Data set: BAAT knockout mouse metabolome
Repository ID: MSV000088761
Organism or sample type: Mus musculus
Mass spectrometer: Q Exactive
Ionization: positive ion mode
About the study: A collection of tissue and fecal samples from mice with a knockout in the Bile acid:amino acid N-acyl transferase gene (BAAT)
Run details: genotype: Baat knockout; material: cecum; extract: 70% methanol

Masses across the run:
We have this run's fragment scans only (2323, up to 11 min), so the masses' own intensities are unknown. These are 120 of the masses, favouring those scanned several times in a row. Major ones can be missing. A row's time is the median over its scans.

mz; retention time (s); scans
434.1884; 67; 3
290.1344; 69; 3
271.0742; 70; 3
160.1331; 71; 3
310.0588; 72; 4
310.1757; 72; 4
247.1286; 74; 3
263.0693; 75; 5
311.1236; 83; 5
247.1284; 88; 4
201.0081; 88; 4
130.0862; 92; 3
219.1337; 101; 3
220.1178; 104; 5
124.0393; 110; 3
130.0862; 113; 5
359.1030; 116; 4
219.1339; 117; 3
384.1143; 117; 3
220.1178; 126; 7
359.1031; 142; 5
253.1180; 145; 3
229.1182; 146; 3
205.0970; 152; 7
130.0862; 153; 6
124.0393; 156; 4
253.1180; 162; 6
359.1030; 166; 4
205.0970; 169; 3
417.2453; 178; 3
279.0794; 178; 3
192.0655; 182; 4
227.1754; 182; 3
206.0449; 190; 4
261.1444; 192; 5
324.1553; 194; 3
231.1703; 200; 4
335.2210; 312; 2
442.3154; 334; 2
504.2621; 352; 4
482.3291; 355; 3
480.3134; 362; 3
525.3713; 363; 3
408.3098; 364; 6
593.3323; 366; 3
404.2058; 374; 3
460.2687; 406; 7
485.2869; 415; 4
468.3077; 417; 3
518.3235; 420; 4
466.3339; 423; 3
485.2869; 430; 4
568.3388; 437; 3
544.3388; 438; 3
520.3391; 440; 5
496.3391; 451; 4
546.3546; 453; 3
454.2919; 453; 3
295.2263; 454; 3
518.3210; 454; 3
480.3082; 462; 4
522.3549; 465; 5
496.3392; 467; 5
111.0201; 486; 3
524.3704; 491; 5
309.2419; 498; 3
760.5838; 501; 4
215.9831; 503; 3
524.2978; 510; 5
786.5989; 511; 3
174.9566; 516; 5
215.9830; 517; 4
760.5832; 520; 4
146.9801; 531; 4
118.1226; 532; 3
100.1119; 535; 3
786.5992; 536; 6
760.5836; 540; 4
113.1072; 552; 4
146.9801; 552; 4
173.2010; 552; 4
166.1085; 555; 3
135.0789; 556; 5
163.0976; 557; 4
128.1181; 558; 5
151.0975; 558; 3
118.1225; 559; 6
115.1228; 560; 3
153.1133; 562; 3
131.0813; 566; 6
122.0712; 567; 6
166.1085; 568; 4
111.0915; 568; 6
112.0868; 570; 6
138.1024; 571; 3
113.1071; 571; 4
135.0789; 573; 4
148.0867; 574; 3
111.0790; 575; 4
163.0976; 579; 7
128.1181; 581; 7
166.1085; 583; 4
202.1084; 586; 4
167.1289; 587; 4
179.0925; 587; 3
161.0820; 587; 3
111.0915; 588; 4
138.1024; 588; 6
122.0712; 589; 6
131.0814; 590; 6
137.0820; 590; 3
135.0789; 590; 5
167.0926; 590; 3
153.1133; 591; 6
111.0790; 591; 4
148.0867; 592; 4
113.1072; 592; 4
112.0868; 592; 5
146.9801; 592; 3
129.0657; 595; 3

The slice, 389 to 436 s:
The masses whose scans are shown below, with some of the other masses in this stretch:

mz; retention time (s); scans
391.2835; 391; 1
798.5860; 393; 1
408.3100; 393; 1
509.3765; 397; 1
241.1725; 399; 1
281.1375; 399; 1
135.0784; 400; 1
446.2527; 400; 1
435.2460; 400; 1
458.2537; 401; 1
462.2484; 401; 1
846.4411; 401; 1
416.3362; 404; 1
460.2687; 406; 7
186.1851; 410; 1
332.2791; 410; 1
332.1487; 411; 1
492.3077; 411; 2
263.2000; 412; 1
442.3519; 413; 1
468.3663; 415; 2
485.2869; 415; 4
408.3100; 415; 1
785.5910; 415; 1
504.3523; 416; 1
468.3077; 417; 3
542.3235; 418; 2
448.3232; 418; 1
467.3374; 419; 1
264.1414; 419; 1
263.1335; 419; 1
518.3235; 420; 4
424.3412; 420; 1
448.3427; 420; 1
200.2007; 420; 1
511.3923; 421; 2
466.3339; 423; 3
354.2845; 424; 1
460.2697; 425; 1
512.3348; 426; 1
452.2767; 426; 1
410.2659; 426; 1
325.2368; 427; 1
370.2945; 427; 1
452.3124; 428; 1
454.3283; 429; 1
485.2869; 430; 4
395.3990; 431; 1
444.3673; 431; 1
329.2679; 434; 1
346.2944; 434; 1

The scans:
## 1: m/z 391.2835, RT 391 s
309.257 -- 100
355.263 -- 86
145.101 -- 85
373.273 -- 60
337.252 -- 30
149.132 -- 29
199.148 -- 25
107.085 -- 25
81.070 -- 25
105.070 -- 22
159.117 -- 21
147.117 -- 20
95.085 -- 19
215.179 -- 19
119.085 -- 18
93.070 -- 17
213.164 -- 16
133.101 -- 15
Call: Losses: H4O2 (two waters) to 355.263. [M+H]+, C24H38O4, CC(CCC(=O)O)C1CCC2C3CCC4CC(O)CCC4(C)C3CC(=O)C12C, 12-Ketolithocholic acid [level 2]

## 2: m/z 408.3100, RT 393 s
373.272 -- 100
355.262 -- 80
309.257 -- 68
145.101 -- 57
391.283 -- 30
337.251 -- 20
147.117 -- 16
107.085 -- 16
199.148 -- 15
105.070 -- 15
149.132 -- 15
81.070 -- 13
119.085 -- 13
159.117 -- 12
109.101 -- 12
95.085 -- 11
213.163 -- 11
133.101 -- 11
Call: Elutes with scan 1, and the two masses fit one molecule, C24H38O4, as [M+H]+ there and [M+NH4]+ here. Fragment formulas: 391.283 C24H39O4+, 373.272 C24H37O3+, 355.262 C24H35O2+, 337.251 C24H33O+, 309.257 C23H33+, 145.101 C11H13+. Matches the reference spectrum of 12-Ketolithocholic acid. Formula C24H38O4, ion [M+NH4]+, structure CC(CCC(=O)O)C1CCC2C3CCC4CC(O)CCC4(C)C3CC(=O)C12C. Isomers are not excluded.

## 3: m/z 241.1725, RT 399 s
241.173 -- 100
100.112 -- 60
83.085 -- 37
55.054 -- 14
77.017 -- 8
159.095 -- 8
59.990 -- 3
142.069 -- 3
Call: Fragment formulas: 100.112 C6H14N+, 83.085 C6H11+. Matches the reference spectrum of N,N'-Dicyclohexylthiourea. Formula C13H24N2S, ion [M+H]+, structure S=C(NC1CCCCC1)NC1CCCCC1.

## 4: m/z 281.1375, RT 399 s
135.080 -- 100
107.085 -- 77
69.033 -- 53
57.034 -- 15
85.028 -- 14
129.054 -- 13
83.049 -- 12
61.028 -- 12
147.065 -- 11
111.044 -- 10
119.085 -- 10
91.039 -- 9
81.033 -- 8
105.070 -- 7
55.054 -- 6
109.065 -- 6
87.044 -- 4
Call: Peaks explained: 135.080 C9H11O+, 129.054 C6H9O3+, 107.085 C8H11+, 85.028 C4H5O2+, 69.033 C4H5O+, 57.034 C3H5O+. The ion is C15H21O5+. Estimated probability 1.00.
Structure candidates for C15H22O6 [M+H-H2O]+, most likely first: Cc1ccc(C2OC(CO)C(O)C(C(O)CO)O2)cc1C 0.27; Cc1ccc(C2OCC(O)C(C(O)C(O)CO)O2)cc1C 0.09; Cc1ccc(C2OCC(O)C(C(O)C(O)CO)O2)c(C)c1 0.07; other 0.57

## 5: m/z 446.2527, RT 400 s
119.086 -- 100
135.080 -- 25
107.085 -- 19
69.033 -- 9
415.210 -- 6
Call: Peaks explained: 135.080 C9H11O+, 119.086 C9H11+. The ion is C25H36NO6+. Estimated probability 1.00.

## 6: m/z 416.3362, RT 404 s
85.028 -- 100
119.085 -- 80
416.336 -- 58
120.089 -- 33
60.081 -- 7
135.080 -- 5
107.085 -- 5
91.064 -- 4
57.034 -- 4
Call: Fragment formulas: 119.085 C9H11+, 85.028 C4H5O2+, 60.081 C3H10N+. Lipid: CAR 16:0;O (C23H45NO5, [M+H]+).

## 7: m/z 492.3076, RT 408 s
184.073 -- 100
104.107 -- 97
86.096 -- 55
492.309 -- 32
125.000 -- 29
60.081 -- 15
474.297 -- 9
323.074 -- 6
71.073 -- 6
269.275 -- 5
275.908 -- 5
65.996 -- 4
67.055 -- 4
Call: Fragments: 184.073 C5H15NO4P+, 104.107 C5H14NO+. [M+H]+ of LPC 16:2, C24H46NO7P (rule-based lipid annotation).

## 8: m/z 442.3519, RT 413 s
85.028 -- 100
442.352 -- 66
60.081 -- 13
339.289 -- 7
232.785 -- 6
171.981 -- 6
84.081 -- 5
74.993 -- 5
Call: Assigned ions: 339.289 C21H39O3+, 85.028 C4H5O2+, 60.081 C3H10N+. Lipid: CAR 18:1;O (C25H47NO5, [M+H]+).

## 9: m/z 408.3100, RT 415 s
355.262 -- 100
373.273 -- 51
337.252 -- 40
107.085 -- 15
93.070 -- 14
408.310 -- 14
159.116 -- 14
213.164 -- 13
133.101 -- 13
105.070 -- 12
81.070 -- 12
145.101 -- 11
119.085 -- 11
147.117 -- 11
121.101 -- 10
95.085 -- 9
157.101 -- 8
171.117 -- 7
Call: Fragment formulas: 373.273 C24H37O3+, 355.262 C24H35O2+, 337.252 C24H33O+, 107.085 C8H11+. The ion is C24H42NO4+. Estimated probability 1.00.
Structure candidates for C24H38O4 [M+NH4]+, most likely first: Apocholic acid, CC(CCC(=O)O)C1CCC2=C3CCC4CC(O)CCC4(C)C3CC(O)C21C 0.37; 7alpha-hydroxy-3-oxo-5beta-cholan-24-oate, CC(CCC(=O)O)C1CCC2C3C(O)CC4CC(=O)CCC4(C)C3CCC12C 0.07; other 0.56

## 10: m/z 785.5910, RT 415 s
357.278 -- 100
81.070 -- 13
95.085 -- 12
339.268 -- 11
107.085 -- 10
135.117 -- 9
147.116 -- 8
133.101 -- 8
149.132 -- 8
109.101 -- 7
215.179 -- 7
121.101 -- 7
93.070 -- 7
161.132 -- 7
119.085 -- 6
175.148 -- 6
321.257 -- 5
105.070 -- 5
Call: Assigned ions: 357.278 C24H37O2+, 339.268 C24H35O+, 95.085 C7H11+, 81.070 C6H9+. The ion is C48H81O8+. Estimated probability 1.00.

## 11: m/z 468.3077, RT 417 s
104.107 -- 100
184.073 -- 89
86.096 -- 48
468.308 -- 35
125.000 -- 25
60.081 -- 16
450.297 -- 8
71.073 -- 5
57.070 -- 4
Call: Fragments: 184.073 C5H15NO4P+, 104.107 C5H14NO+. Level 3: LPC 14:0 | C22H46NO7P | [M+H]+.

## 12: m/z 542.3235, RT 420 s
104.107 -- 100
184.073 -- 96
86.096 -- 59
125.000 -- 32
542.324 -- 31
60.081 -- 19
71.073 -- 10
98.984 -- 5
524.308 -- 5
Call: Fragments are those of a lysophosphatidylcholine. Mass fits LPC 20:5, C28H48NO7P, as [M+H]+. The chain is known only by its carbons and double bonds.

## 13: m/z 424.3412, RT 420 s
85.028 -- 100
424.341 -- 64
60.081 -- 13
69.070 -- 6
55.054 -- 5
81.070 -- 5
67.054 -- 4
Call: Assigned ions: 85.028 C4H5O2+, 69.070 C5H9+, 60.081 C3H10N+. The ion is C25H46NO4+. Estimated probability 1.00.

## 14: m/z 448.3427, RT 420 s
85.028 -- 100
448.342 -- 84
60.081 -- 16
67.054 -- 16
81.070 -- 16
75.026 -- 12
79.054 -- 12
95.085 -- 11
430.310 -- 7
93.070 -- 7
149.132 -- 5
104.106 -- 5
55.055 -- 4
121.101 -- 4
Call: Characteristic ions: 85.028 acylcarnitine marker, 60.081 protonated trimethylamine. C27H45NO4, [M+H]+: CAR 20:4 or an isomer (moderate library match).

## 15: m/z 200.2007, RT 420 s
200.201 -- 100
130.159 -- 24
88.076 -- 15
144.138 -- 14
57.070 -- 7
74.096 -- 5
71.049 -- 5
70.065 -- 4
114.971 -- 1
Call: Fragments: 144.138 C8H18NO+, 130.159 C8H20N+, 88.076 C4H10NO+, 57.070 C4H9+. Ion C12H26NO+, likely [M+H]+ of C12H25NO; structure open. Estimated probability 0.99.
Structure candidates for C12H25NO [M+H]+, most likely first: N,N-dibutylbutanamide, CCCCN(CCCC)C(=O)CCC 0.47; other 0.53

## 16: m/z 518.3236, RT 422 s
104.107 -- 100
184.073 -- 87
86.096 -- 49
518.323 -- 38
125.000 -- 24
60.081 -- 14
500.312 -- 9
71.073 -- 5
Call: Fragments: 500.312 C26H47NO6P+, 184.073 C5H15NO4P+, 125.000 C2H6O4P+, 104.107 C5H14NO+, 86.096 C5H12N+, 60.081 C3H10N+. [M+H]+ of LPC 18:3, C26H48NO7P (rule-based lipid annotation).

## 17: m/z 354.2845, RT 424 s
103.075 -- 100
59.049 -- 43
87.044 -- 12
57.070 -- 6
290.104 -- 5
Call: Assigned ions: 103.075 C5H11O2+, 87.044 C4H7O2+, 59.049 C3H7O+, 57.070 C4H9+. Ion C17H40NO6+, likely [M+NH4]+ of C17H36O6; structure open. Estimated probability 0.94.
Structure candidates for C17H36O6 [M+NH4]+, most likely first: CCCCOCCOCCOCOCCOCCOCCCC 0.42; other 0.58

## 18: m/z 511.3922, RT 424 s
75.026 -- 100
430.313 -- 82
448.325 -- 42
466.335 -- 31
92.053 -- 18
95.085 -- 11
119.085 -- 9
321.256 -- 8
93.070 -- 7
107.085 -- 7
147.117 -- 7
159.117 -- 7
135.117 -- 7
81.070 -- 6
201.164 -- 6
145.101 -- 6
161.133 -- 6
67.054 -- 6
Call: Assigned product ions: 466.335 C27H48NO3S+, 448.325 C27H46NO2S+, 430.313 C27H44NOS+, 75.026 C3H7S+. Tentative composition C29H55N2O3S+. Estimated probability 0.66. Likely class: Steroids and steroid derivatives.

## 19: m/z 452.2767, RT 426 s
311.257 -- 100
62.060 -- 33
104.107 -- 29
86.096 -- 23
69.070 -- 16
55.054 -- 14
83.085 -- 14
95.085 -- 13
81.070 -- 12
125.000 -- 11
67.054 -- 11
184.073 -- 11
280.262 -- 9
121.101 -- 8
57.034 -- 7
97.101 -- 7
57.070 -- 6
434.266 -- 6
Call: Peaks explained: 311.257 C19H35O3+, 104.107 C5H14NO+, 86.096 C5H12N+, 69.070 C5H9+, 62.060 C2H8NO+, 55.054 C4H7+. The ion is C21H43NO7P+. Estimated probability 1.00.

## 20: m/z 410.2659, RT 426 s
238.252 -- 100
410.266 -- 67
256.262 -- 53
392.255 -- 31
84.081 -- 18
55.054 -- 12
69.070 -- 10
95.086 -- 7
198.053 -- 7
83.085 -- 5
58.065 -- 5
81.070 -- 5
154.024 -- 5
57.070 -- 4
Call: Fragments: 392.255 C19H39NO5P+, 256.262 C16H34NO+, 238.252 C16H32N+. [M+H]+ of LPE O-14:1, C19H40NO6P. Estimated probability 0.93.

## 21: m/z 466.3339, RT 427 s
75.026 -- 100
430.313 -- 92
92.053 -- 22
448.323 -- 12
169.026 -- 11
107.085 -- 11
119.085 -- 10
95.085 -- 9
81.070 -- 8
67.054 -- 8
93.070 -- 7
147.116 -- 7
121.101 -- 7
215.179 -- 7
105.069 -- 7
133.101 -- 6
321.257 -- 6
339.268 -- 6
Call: Peaks explained: 448.323 C27H46NO2S+, 430.313 C27H44NOS+, 92.053 C3H10NS+, 75.026 C3H7S+. Tentative composition C27H48NO3S+. Estimated probability 0.88.

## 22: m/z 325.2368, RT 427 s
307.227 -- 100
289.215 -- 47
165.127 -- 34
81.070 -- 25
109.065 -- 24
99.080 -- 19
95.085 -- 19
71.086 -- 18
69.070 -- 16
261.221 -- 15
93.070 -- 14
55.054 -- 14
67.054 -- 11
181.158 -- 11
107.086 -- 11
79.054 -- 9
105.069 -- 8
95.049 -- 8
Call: Peaks explained: 307.227 C19H31O3+, 289.215 C19H29O2+, 165.127 C11H17O+, 109.065 C7H9O+, 99.080 C6H11O+, 81.070 C6H9+. Ion C19H33O4+, likely [M+H]+ of C19H32O4; structure open. Estimated probability 0.76.

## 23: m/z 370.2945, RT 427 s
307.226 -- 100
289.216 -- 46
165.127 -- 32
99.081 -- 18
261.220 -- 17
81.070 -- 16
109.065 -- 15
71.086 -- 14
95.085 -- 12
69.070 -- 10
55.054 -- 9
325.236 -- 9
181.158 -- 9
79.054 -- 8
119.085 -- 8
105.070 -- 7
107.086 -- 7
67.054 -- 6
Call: The ion is C21H40NO4+. Estimated probability 0.99.

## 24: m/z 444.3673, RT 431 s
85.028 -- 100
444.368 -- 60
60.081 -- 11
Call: Fragments: 85.028 C4H5O2+, 60.081 C3H10N+. [M+H]+ of CAR 18:0;O, C25H49NO5 (rule-based lipid annotation). Only the carbons, unsaturation and extra oxygens of the chain are known.

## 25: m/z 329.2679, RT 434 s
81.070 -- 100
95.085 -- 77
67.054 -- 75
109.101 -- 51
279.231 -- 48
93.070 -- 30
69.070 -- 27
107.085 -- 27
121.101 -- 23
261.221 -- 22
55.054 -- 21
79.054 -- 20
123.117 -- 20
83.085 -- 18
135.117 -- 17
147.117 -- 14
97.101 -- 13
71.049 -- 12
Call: Assigned product ions: 95.085 C7H11+, 81.070 C6H9+, 67.054 C5H7+. Ion C19H37O4+, likely [M+H]+ of C19H36O4; structure open. Estimated probability 0.87.

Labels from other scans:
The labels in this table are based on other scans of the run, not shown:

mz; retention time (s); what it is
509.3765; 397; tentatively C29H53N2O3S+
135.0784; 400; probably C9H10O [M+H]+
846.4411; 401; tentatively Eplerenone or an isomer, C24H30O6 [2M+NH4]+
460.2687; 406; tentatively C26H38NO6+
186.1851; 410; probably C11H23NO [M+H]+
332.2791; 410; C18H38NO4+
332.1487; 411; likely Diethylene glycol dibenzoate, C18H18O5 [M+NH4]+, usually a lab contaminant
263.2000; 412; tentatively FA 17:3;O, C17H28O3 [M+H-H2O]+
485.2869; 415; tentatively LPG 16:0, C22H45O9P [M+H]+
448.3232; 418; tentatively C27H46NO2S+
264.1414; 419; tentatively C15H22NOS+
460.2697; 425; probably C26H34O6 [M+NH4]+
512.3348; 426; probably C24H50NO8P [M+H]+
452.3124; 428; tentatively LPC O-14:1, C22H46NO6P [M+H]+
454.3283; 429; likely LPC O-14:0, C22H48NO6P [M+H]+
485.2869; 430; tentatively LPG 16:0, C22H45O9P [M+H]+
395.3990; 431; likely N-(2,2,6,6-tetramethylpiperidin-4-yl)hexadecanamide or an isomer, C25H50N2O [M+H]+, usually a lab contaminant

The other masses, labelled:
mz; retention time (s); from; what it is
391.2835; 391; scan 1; putatively 12-Ketolithocholic acid, C24H38O4 [M+H]+
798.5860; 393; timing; probably [2M+NH4]+ of the molecule that gives 391.2835 (putatively 12-Ketolithocholic acid)
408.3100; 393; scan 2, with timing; probably [M+NH4]+ of the molecule that gives 391.2835 (putatively 12-Ketolithocholic acid)
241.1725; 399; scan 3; putatively N,N'-Dicyclohexylthiourea, C13H24N2S [M+H]+, usually a lab contaminant
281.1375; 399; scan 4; C15H21O5+
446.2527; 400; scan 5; C25H36NO6+
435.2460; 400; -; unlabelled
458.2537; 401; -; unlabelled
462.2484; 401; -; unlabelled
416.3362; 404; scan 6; CAR 16:0;O, C23H45NO5 [M+H]+
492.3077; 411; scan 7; LPC 16:2, C24H46NO7P [M+H]+
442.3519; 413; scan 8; CAR 18:1;O, C25H47NO5 [M+H]+
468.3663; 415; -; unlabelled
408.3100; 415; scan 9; C24H42NO4+
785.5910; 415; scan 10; C48H81O8+
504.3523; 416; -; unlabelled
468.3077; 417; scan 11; LPC 14:0, C22H46NO7P [M+H]+
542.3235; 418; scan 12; LPC 20:5, C28H48NO7P [M+H]+
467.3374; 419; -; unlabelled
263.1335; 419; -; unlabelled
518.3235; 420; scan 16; LPC 18:3, C26H48NO7P [M+H]+
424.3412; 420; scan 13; C25H46NO4+
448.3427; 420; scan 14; tentatively CAR 20:4 or an isomer, C27H45NO4 [M+H]+
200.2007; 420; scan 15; probably C12H25NO [M+H]+
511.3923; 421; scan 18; tentatively C29H55N2O3S+
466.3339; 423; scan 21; tentatively C27H48NO3S+
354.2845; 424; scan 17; probably C17H36O6 [M+NH4]+
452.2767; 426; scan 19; C21H43NO7P+
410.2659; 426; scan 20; LPE O-14:1, C19H40NO6P [M+H]+
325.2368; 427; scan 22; probably C19H32O4 [M+H]+
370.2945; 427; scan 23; C21H40NO4+
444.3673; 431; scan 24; CAR 18:0;O, C25H49NO5 [M+H]+
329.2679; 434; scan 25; probably C19H36O4 [M+H]+
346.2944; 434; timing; probably [M+NH4]+ of the molecule that gives 329.2679 (C19H36O4)

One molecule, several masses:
- At 391 s, 3 masses probably come from one molecule, putatively 12-Ketolithocholic acid (C24H38O4): 391.2835 [M+H]+, 408.3100 [M+NH4]+ and 798.5860 [2M+NH4]+.
- At 434 s, 2 masses probably come from one molecule, C19H36O4: 329.2679 [M+H]+ and 346.2944 [M+NH4]+.